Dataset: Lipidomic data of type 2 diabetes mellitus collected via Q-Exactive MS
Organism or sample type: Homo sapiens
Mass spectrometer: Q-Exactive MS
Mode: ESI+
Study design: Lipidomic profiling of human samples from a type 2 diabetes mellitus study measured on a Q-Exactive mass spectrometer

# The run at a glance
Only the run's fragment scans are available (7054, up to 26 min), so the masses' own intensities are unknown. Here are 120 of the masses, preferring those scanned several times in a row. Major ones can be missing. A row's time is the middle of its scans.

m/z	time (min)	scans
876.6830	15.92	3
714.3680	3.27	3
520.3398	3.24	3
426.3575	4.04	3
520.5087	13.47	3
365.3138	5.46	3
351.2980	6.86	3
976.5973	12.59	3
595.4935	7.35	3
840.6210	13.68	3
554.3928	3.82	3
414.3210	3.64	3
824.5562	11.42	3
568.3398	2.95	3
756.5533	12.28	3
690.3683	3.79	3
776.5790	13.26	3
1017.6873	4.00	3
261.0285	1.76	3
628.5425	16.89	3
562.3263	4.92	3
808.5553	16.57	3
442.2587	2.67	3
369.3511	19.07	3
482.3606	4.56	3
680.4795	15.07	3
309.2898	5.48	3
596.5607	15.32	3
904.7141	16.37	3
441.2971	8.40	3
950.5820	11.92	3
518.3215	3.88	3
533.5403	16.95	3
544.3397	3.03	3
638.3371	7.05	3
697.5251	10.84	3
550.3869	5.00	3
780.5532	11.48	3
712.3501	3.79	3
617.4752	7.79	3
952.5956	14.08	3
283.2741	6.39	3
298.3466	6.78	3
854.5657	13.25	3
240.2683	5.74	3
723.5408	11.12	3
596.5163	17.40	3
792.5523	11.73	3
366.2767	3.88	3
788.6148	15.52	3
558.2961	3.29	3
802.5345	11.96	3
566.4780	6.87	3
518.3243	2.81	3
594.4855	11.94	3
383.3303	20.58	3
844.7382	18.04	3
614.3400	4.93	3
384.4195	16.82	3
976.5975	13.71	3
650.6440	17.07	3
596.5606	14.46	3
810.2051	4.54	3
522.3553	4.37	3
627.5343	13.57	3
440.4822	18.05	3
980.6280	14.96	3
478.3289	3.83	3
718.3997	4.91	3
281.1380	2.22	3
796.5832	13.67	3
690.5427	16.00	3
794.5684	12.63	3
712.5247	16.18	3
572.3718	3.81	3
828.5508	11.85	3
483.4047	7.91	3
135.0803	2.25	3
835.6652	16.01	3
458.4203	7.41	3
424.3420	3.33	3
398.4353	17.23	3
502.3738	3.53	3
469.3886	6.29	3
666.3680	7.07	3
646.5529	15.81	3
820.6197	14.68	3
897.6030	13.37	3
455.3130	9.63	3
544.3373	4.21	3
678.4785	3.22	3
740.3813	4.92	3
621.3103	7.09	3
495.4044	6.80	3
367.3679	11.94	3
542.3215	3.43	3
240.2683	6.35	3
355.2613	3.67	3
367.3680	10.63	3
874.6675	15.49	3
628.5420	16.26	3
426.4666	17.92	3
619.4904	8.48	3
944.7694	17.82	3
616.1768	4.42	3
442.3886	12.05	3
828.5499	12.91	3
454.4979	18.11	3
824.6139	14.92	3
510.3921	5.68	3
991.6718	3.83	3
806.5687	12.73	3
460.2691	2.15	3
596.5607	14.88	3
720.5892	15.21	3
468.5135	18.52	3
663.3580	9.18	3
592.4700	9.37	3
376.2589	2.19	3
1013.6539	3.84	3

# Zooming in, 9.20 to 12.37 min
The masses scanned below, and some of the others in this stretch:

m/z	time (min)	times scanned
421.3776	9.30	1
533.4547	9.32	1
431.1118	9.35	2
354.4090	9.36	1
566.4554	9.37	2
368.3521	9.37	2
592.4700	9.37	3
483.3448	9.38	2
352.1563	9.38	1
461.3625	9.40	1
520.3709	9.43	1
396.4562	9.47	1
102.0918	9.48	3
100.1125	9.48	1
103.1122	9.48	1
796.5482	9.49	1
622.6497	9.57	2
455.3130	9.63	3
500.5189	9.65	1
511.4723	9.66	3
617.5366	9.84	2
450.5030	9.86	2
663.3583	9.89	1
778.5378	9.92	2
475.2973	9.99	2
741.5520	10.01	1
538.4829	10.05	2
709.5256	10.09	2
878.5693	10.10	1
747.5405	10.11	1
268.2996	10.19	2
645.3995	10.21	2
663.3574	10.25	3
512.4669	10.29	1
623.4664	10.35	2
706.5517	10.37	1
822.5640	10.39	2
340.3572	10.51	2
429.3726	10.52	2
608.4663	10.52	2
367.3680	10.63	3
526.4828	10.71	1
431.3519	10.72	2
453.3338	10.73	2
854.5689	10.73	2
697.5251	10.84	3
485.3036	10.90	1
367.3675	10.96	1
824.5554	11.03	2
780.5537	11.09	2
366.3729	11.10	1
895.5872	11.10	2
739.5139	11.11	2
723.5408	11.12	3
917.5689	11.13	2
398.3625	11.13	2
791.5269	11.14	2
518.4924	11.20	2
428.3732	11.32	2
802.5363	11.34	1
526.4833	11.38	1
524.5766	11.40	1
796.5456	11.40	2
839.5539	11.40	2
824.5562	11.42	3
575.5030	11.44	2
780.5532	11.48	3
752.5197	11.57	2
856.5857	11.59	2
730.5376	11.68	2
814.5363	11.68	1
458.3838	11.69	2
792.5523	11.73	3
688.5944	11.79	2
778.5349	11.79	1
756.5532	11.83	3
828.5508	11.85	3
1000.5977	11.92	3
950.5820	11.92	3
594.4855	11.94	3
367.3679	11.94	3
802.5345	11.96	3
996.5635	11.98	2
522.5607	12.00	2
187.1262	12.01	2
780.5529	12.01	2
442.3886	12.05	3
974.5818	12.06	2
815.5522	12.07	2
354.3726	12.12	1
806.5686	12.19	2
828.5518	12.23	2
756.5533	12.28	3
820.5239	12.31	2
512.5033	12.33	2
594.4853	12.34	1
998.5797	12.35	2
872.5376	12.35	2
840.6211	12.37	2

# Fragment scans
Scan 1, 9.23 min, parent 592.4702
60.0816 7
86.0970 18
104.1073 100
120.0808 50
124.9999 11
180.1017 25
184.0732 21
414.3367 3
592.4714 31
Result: Likely the lipid LPC O-24:1 (C32H66NO6P, [M+H]+).
Assigned peaks:
  60.0816 C3H10N+
  86.0970 C5H12N+
  104.1073 C5H14NO+
  120.0808 C8H10N+
  124.9999 C2H6O4P+
  180.1017 C10H14NO2+
  184.0732 C5H15NO4P+
  592.4714 C32H67NO6P+ (precursor)

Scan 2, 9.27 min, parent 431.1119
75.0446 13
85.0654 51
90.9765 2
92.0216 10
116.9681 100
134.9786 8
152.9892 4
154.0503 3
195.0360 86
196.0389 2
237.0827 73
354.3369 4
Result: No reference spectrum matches. No formula scored well. By mass alone: 85.0654 C5H9O+, 75.0446 C3H7O2+.

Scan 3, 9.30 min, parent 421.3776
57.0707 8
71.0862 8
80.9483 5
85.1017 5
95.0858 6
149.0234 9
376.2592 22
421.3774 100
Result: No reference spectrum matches. No formula scored well. By mass alone: 95.0858 C7H11+, 85.1017 C6H13+, 71.0862 C5H11+.

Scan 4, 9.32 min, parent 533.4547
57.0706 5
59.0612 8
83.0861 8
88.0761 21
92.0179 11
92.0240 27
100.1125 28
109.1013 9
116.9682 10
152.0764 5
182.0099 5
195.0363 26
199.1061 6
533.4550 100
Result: Composition C32H62NaO4+; not identified further. Another ion of the same compound would help confirm this.

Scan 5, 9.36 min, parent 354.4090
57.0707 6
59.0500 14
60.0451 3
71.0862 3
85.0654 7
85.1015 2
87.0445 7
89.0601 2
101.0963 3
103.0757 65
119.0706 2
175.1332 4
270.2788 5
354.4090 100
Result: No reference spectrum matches. No formula scored well. By mass alone: 103.0757 C5H11O2+, 87.0445 C4H7O2+, 85.0654 C5H9O+, 71.0862 C5H11+.

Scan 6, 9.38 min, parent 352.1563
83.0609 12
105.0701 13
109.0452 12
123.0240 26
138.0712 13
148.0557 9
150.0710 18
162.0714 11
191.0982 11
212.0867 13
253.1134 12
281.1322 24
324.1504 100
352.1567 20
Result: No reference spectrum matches. No formula scored well. By mass alone: 105.0701 C8H9+, 83.0609 C4H7N2+.

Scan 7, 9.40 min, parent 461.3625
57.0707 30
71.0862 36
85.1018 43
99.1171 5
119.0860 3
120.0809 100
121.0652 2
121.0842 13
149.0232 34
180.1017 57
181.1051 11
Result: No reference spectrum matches. No formula scored well. By mass alone: 120.0809 C8H10N+, 85.1018 C6H13+, 71.0862 C5H11+. Possible markers: 120.0809 (phenylalanine immonium).

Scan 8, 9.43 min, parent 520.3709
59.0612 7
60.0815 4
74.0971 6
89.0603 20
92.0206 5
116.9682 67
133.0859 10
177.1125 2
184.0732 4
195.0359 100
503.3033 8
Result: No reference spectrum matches. No formula scored well. By mass alone: 133.0859 C6H13O3+, 89.0603 C4H9O2+, 74.0971 C4H12N+. Possible markers: 89.0603 (polyethylene glycol unit).

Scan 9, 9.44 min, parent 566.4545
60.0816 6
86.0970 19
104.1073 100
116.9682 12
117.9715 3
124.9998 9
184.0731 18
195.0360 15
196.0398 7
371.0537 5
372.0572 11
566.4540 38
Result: Likely the lipid LPC O-22:0 (C30H64NO6P, [M+H]+).
Assigned peaks:
  60.0816 C3H10N+
  86.0970 C5H12N+
  104.1073 C5H14NO+
  124.9998 C2H6O4P+
  184.0731 C5H15NO4P+
  566.4540 C30H65NO6P+ (precursor)

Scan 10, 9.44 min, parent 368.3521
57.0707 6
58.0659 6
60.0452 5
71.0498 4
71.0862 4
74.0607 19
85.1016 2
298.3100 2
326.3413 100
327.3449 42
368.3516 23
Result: Composition C23H46NO2+; not identified further.

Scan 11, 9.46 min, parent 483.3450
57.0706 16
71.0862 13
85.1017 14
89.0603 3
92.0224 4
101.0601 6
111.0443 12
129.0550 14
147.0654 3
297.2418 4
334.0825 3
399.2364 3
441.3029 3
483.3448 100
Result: Tentatively 2-O-(8-methylnonyl) 1-O-undecyl benzene-1,2-dicarboxylate, CCCCCCCCCCCOC(=O)c1ccccc1C(=O)OCCCCCCCC(C)C or a related isomer (C29H48O4, [M+Na]+). Class: Benzene and substituted derivatives. Another ion of the same compound would help confirm this.
Assigned peaks:
  57.0706 C4H9+
  71.0862 C5H11+
  85.1017 C6H13+
  101.0601 C5H9O2+
  111.0443 C6H7O2+
  129.0550 C6H9O3+
  147.0654 C6H11O4+
  297.2418 C16H34NaO3+
  483.3448 C29H48NaO4+ (precursor)

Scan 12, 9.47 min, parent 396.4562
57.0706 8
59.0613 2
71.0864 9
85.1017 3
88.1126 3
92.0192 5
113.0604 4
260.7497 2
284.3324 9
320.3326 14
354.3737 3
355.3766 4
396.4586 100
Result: Tentative composition C27H58N+. This scan alone may not settle the call.

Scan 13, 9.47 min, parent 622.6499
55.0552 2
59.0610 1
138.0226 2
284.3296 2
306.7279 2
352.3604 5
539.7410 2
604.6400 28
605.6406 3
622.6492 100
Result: Tentative composition C41H84NO2+. This scan alone may not settle the call.
Assigned peaks:
  55.0552 C4H7+
  604.6400 C41H82NO+ (loss of H2O)
  622.6492 C41H84NO2+ (precursor)

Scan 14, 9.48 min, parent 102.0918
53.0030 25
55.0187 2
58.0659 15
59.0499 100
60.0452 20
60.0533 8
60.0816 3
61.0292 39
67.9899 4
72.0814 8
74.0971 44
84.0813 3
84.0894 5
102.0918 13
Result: Tentative composition C5H12NO+.
Assigned peaks:
  58.0659 C3H8N+ (loss of C2H4O)
  59.0499 C3H7O+ (loss of C2H5N)
  60.0452 C2H6NO+ (loss of C3H6)
  72.0814 C4H10N+ (loss of CH2O)
  74.0971 C4H12N+ (loss of CO)
  102.0918 C5H12NO+ (precursor)

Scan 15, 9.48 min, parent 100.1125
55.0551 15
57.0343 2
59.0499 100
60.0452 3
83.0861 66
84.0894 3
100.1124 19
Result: Composition C6H14N+; not identified further. Much of the strong signal is not assigned to this ion.

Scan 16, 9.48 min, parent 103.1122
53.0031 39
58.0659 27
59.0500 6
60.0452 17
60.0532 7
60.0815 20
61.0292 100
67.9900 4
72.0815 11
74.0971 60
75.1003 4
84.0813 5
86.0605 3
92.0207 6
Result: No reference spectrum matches. No formula scored well. By mass alone: 74.0971 C4H12N+, 72.0815 C4H10N+.

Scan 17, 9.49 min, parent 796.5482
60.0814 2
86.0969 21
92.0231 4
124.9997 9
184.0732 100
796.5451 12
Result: Tentative composition C42H80NNaO9P+. Class: Glycerophospholipids. Another ion of the same compound would help confirm this.
Assigned peaks:
  86.0969 C5H12N+
  796.5451 C42H80NNaO9P+ (precursor)

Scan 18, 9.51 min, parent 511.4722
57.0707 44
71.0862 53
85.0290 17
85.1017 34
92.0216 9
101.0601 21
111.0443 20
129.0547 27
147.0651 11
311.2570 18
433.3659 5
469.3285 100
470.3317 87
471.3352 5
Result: Composition C32H63O4+; not identified further. Class: Fatty Acyls.
Assigned peaks:
  57.0707 C4H9+
  71.0862 C5H11+
  85.0290 C4H5O2+
  85.1017 C6H13+
  101.0601 C5H9O2+
  111.0443 C6H7O2+
  129.0547 C6H9O3+
  147.0651 C6H11O4+

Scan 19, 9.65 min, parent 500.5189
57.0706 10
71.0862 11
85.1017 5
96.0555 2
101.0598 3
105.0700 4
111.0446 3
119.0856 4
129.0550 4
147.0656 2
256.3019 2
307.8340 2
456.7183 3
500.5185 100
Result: Tentative composition C35H66N+.
Assigned peaks:
  57.0706 C4H9+
  71.0862 C5H11+
  85.1017 C6H13+
  105.0700 C8H9+
  119.0856 C9H11+
  500.5185 C35H66N+ (precursor)

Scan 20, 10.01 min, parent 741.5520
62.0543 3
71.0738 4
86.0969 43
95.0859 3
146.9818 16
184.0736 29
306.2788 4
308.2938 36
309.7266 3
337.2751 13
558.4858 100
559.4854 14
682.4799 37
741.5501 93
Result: Likely formula C39H79N2O7P ([M+Na]+, ion C39H79N2NaO7P+). Class: Sphingolipids.
Assigned peaks:
  86.0969 C5H12N+
  146.9818 C2H5NaO4P+
  308.2938 C18H39NNaO+
  558.4858 C34H65NNaO3+
  682.4799 C36H70NNaO7P+ (loss of C3H9N)
  741.5501 C39H79N2NaO7P+ (precursor)

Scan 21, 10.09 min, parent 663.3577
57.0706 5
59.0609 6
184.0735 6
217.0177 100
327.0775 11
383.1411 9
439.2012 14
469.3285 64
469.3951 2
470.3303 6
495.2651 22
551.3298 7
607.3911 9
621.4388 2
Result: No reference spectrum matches. No formula scored well. By mass alone: 59.0609 C2H7N2+, 57.0706 C4H9+.

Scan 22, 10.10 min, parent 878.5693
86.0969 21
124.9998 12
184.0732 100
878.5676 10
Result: Likely the lipid PC 44:12 (C52H80NO8P, [M+H]+).
Assigned peaks:
  86.0969 C5H12N+
  124.9998 C2H6O4P+
  184.0732 C5H15NO4P+
  878.5676 C52H81NO8P+ (precursor)

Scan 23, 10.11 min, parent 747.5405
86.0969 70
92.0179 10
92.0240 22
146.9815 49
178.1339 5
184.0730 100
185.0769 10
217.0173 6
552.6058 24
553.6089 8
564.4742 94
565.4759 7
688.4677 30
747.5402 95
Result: Composition C41H77N2NaO6P+; not identified further.
Assigned peaks:
  86.0969 C5H12N+
  688.4677 C38H68NNaO6P+ (loss of C3H9N)
  747.5402 C41H77N2NaO6P+ (precursor)

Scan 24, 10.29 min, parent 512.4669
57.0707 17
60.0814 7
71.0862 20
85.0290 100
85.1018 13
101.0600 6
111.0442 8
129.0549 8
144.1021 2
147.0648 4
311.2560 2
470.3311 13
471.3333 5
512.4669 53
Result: Composition C31H62NO4+; not identified further.
Assigned peaks:
  57.0707 C4H9+
  60.0814 C3H10N+
  71.0862 C5H11+
  85.0290 C4H5O2+
  85.1018 C6H13+
  101.0600 C5H9O2+
  111.0442 C6H7O2+
  129.0549 C6H9O3+
  512.4669 C31H62NO4+ (precursor)

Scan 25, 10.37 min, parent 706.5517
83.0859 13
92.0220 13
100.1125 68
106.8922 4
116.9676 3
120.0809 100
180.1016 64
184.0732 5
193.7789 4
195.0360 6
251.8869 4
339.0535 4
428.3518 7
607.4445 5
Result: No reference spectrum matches. No formula scored well. By mass alone: 120.0809 C8H10N+, 100.1125 C6H14N+, 83.0859 C6H11+. Possible markers: 120.0809 (phenylalanine immonium).

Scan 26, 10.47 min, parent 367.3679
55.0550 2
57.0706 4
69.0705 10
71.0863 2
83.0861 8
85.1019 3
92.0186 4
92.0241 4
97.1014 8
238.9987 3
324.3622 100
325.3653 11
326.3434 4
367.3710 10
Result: Likely formula C23H46N2O ([M+H]+, ion C23H47N2O+).
Assigned peaks:
  69.0705 C5H9+
  83.0861 C6H11+
  97.1014 C7H13+
  324.3622 C22H46N+ (loss of HNCO)
  367.3710 C23H47N2O+ (precursor)
Candidates for C23H46N2O [M+H]+, with the chance of each:
  [(Z)-docos-13-enyl]urea, CCCCCCCCC=CCCCCCCCCCCCCNC(N)=O, p=0.49
  not listed, p=0.51

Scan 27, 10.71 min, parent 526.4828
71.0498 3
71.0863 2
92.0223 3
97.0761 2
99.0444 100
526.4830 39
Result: Level 4: C32H64NO4+.
Assigned peaks:
  99.0444 C5H7O2+
  526.4830 C32H64NO4+ (precursor)

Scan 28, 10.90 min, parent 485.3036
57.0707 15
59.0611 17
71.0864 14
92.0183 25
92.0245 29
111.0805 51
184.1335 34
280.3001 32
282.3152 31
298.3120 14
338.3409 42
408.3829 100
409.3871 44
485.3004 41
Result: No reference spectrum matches. No formula scored well. By mass alone: 111.0805 C7H11O+, 92.0245 C4H2N3+, 59.0611 C2H7N2+.

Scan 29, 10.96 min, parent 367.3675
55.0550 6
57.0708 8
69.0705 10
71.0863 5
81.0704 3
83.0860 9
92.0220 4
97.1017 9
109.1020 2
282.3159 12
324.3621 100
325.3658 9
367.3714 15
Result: Likely formula C23H46N2O ([M+H]+, ion C23H47N2O+).
Assigned peaks:
  55.0550 C4H7+
  57.0708 C4H9+
  69.0705 C5H9+
  71.0863 C5H11+
  83.0860 C6H11+
  97.1017 C7H13+
  282.3159 C19H40N+ (loss of C4H7NO)
  324.3621 C22H46N+ (loss of HNCO)
  367.3714 C23H47N2O+ (precursor)
Candidates for C23H46N2O [M+H]+, with the chance of each:
  [(Z)-docos-13-enyl]urea, CCCCCCCCC=CCCCCCCCCCCCCNC(N)=O, p=0.49
  not listed, p=0.51

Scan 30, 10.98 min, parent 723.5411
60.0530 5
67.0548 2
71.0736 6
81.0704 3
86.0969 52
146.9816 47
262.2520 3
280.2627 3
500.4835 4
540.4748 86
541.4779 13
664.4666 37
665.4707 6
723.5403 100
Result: Likely formula C39H77N2O6P ([M+Na]+, ion C39H77N2NaO6P+). Class: Sphingolipids.
Assigned peaks:
  86.0969 C5H12N+
  146.9816 C2H5NaO4P+
  500.4835 C34H62NO+
  540.4748 C34H63NNaO2+
  723.5403 C39H77N2NaO6P+ (precursor)

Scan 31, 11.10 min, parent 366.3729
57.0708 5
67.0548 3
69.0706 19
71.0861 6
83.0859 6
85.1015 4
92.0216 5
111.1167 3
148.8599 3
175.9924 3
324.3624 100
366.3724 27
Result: Composition C24H48NO+; not identified further.
Assigned peaks:
  57.0708 C4H9+
  69.0706 C5H9+
  71.0861 C5H11+
  83.0859 C6H11+
  85.1015 C6H13+
  324.3624 C22H46N+ (loss of C2H2O)
  366.3724 C24H48NO+ (precursor)

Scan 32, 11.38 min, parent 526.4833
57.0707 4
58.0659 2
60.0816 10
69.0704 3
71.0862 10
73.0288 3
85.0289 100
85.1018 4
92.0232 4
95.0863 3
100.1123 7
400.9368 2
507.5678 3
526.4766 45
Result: Composition C32H64NO4+; not identified further. Class: Fatty Acyls.
Assigned peaks:
  60.0816 C3H10N+
  71.0862 C5H11+
  85.0289 C4H5O2+
  85.1018 C6H13+
  100.1123 C6H14N+

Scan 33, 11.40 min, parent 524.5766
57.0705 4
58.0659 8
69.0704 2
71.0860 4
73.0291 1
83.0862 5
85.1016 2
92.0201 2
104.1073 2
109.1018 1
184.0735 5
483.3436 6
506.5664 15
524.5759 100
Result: Likely formula C35H73NO ([M+H]+, ion C35H74NO+).
Assigned peaks:
  57.0705 C4H9+
  58.0659 C3H8N+
  69.0704 C5H9+
  71.0860 C5H11+
  83.0862 C6H11+
  85.1016 C6H13+
  104.1073 C5H14NO+
  109.1018 C8H13+
  506.5664 C35H72N+ (loss of H2O)
  524.5759 C35H74NO+ (precursor)
Candidates for C35H73NO [M+H]+, with the chance of each:
  18-(heptadecylamino)octadecan-7-ol, CCCCCCCCCCCCCCCCCNCCCCCCCCCCCC(O)CCCCCC, p=0.08
  CCCCCCCCCCCCCCCCCNCC(O)CCCCCCCCCCCCCCCC (in silico), p=0.07
  not listed, p=0.85

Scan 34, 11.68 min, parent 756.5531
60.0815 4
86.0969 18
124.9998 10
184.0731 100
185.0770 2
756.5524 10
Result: PC 34:3, C42H78NO8P, [M+H]+; phosphatidylcholine by its class-specific fragments.
Assigned peaks:
  86.0969 C5H12N+
  124.9998 C2H6O4P+
  184.0731 C5H15NO4P+
  756.5524 C42H79NO8P+ (precursor)

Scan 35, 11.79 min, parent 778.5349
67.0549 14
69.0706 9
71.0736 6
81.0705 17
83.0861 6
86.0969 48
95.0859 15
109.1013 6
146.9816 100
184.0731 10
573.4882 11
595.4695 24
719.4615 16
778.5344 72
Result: Comes out with scan 34, and together they fit one molecule, C42H78NO8P, as [M+H]+ there and [M+Na]+ here. The ion is then C42H78NNaO8P+.
Assigned peaks:
  67.0549 C5H7+
  69.0706 C5H9+
  81.0705 C6H9+
  83.0861 C6H11+
  86.0969 C5H12N+
  95.0859 C7H11+
  109.1013 C8H13+
  146.9816 C2H5NaO4P+
  719.4615 C39H69NaO8P+ (loss of C3H9N)
  778.5344 C42H78NNaO8P+ (precursor)

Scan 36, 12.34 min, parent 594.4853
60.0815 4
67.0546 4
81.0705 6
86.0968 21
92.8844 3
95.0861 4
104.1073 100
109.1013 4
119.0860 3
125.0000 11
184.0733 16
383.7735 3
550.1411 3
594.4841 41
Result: Likely the lipid LPC O-24:0 (C32H68NO6P, [M+H]+).
Assigned peaks:
  60.0815 C3H10N+
  67.0546 C5H7+
  81.0705 C6H9+
  86.0968 C5H12N+
  95.0861 C7H11+
  104.1073 C5H14NO+
  109.1013 C8H13+
  125.0000 C2H6O4P+
  184.0733 C5H15NO4P+
  594.4841 C32H69NO6P+ (precursor)

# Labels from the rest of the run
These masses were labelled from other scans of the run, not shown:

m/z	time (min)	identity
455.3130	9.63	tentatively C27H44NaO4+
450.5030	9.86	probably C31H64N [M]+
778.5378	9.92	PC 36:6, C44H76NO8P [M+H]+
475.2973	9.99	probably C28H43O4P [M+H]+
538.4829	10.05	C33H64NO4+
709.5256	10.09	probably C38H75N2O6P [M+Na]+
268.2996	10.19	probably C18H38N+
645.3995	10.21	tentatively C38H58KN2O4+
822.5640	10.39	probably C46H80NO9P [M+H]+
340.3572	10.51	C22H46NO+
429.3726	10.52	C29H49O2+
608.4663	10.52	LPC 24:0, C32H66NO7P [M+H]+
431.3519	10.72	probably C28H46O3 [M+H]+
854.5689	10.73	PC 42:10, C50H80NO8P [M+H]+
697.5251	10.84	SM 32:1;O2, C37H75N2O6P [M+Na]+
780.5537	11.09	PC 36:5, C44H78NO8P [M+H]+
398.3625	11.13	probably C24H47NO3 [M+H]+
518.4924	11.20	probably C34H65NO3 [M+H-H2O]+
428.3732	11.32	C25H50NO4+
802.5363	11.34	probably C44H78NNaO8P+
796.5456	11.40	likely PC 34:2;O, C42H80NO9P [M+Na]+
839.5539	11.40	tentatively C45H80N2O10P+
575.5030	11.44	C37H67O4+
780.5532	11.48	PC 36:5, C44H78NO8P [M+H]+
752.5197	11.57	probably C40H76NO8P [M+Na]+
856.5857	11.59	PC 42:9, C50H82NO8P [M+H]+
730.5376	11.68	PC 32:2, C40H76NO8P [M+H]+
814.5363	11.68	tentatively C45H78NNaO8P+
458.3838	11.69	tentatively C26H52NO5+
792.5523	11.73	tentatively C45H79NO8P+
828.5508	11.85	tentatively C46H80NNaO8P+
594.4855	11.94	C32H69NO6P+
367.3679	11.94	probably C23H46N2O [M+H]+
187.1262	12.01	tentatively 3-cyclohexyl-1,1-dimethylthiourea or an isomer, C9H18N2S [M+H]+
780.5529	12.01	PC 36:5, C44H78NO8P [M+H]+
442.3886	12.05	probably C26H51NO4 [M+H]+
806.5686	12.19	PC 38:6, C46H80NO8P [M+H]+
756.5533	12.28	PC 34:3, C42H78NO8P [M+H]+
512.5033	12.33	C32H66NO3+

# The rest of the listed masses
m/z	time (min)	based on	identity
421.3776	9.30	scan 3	unknown
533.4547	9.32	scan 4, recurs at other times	probably C32H62NaO4+ (perhaps background, or a peak's tail)
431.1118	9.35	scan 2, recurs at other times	unknown (perhaps background, or a peak's tail)
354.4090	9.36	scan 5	unknown
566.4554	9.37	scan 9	likely LPC O-22:0, C30H64NO6P [M+H]+
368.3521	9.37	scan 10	probably C23H46NO2+
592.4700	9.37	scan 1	likely LPC O-24:1, C32H66NO6P [M+H]+
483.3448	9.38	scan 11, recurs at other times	tentatively 2-O-(8-methylnonyl) 1-O-undecyl benzene-1,2-dicarboxylate or an isomer, C29H48O4 [M+Na]+, usually a lab contaminant (perhaps background, or a peak's tail)
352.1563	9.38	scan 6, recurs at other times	unknown (perhaps background, or a peak's tail)
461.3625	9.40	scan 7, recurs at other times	unknown (perhaps background, or a peak's tail)
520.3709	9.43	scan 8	unknown
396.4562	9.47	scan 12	tentatively C27H58N+
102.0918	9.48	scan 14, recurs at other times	tentatively C5H12NO+ (perhaps background, or a peak's tail)
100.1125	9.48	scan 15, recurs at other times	probably C6H14N+ (the spectrum may be mixed) (perhaps background, or a peak's tail)
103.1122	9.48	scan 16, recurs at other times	unknown (perhaps background, or a peak's tail)
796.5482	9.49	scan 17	tentatively C42H80NNaO9P+
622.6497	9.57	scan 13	tentatively C41H84NO2+
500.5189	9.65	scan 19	tentatively C35H66N+
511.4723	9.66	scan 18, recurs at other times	C32H63O4+ (perhaps background, or a peak's tail)
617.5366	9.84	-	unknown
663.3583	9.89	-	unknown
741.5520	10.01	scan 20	probably C39H79N2O7P [M+Na]+
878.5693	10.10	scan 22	likely PC 44:12, C52H80NO8P [M+H]+
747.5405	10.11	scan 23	C41H77N2NaO6P+
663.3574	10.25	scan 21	unknown
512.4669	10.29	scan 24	C31H62NO4+
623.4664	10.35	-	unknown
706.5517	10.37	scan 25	unknown
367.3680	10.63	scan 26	probably C23H46N2O [M+H]+
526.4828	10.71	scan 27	C32H64NO4+
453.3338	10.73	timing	probably [M+Na]+ of the molecule that gives 431.3519 (C28H46O3)
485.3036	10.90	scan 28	unknown
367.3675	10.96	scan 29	probably C23H46N2O [M+H]+
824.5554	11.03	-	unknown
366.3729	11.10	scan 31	C24H48NO+
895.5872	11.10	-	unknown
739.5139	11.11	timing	probably [M+K]+ of the molecule that gives 723.5408 (C39H77N2O6P)
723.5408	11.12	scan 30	probably C39H77N2O6P [M+Na]+
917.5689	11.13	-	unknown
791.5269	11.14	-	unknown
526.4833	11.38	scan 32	C32H64NO4+
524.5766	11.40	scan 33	probably C35H73NO [M+H]+
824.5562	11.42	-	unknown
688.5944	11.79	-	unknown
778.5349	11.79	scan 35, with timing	probably [M+Na]+ of the molecule that gives 756.5532 (PC 34:3)
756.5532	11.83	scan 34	PC 34:3, C42H78NO8P [M+H]+
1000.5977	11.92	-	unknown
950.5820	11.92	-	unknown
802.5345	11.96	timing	probably [M+Na]+ of the molecule that gives 780.5529 (PC 36:5)
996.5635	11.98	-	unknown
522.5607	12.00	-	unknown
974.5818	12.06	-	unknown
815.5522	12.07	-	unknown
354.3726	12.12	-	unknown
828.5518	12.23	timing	probably [M+Na]+ of the molecule that gives 806.5686 (PC 38:6)
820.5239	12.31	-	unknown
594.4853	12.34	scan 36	likely LPC O-24:0, C32H68NO6P [M+H]+
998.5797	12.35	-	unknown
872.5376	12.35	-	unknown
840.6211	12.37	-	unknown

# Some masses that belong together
- At 10.72 min, 2 masses probably come from one molecule, C28H46O3: 431.3519 [M+H]+ and 453.3338 [M+Na]+.
- At 11.12 min, 2 masses probably come from one molecule, C39H77N2O6P: 723.5408 [M+Na]+ and 739.5139 [M+K]+.
- At 11.83 min, 2 masses probably come from one molecule, PC 34:3 (C42H78NO8P): 756.5532 [M+H]+ and 778.5349 [M+Na]+.
- At 12.01 min, 2 masses probably come from one molecule, PC 36:5 (C44H78NO8P): 780.5529 [M+H]+ and 802.5345 [M+Na]+.
- At 12.19 min, 2 masses probably come from one molecule, PC 38:6 (C46H80NO8P): 806.5686 [M+H]+ and 828.5518 [M+Na]+.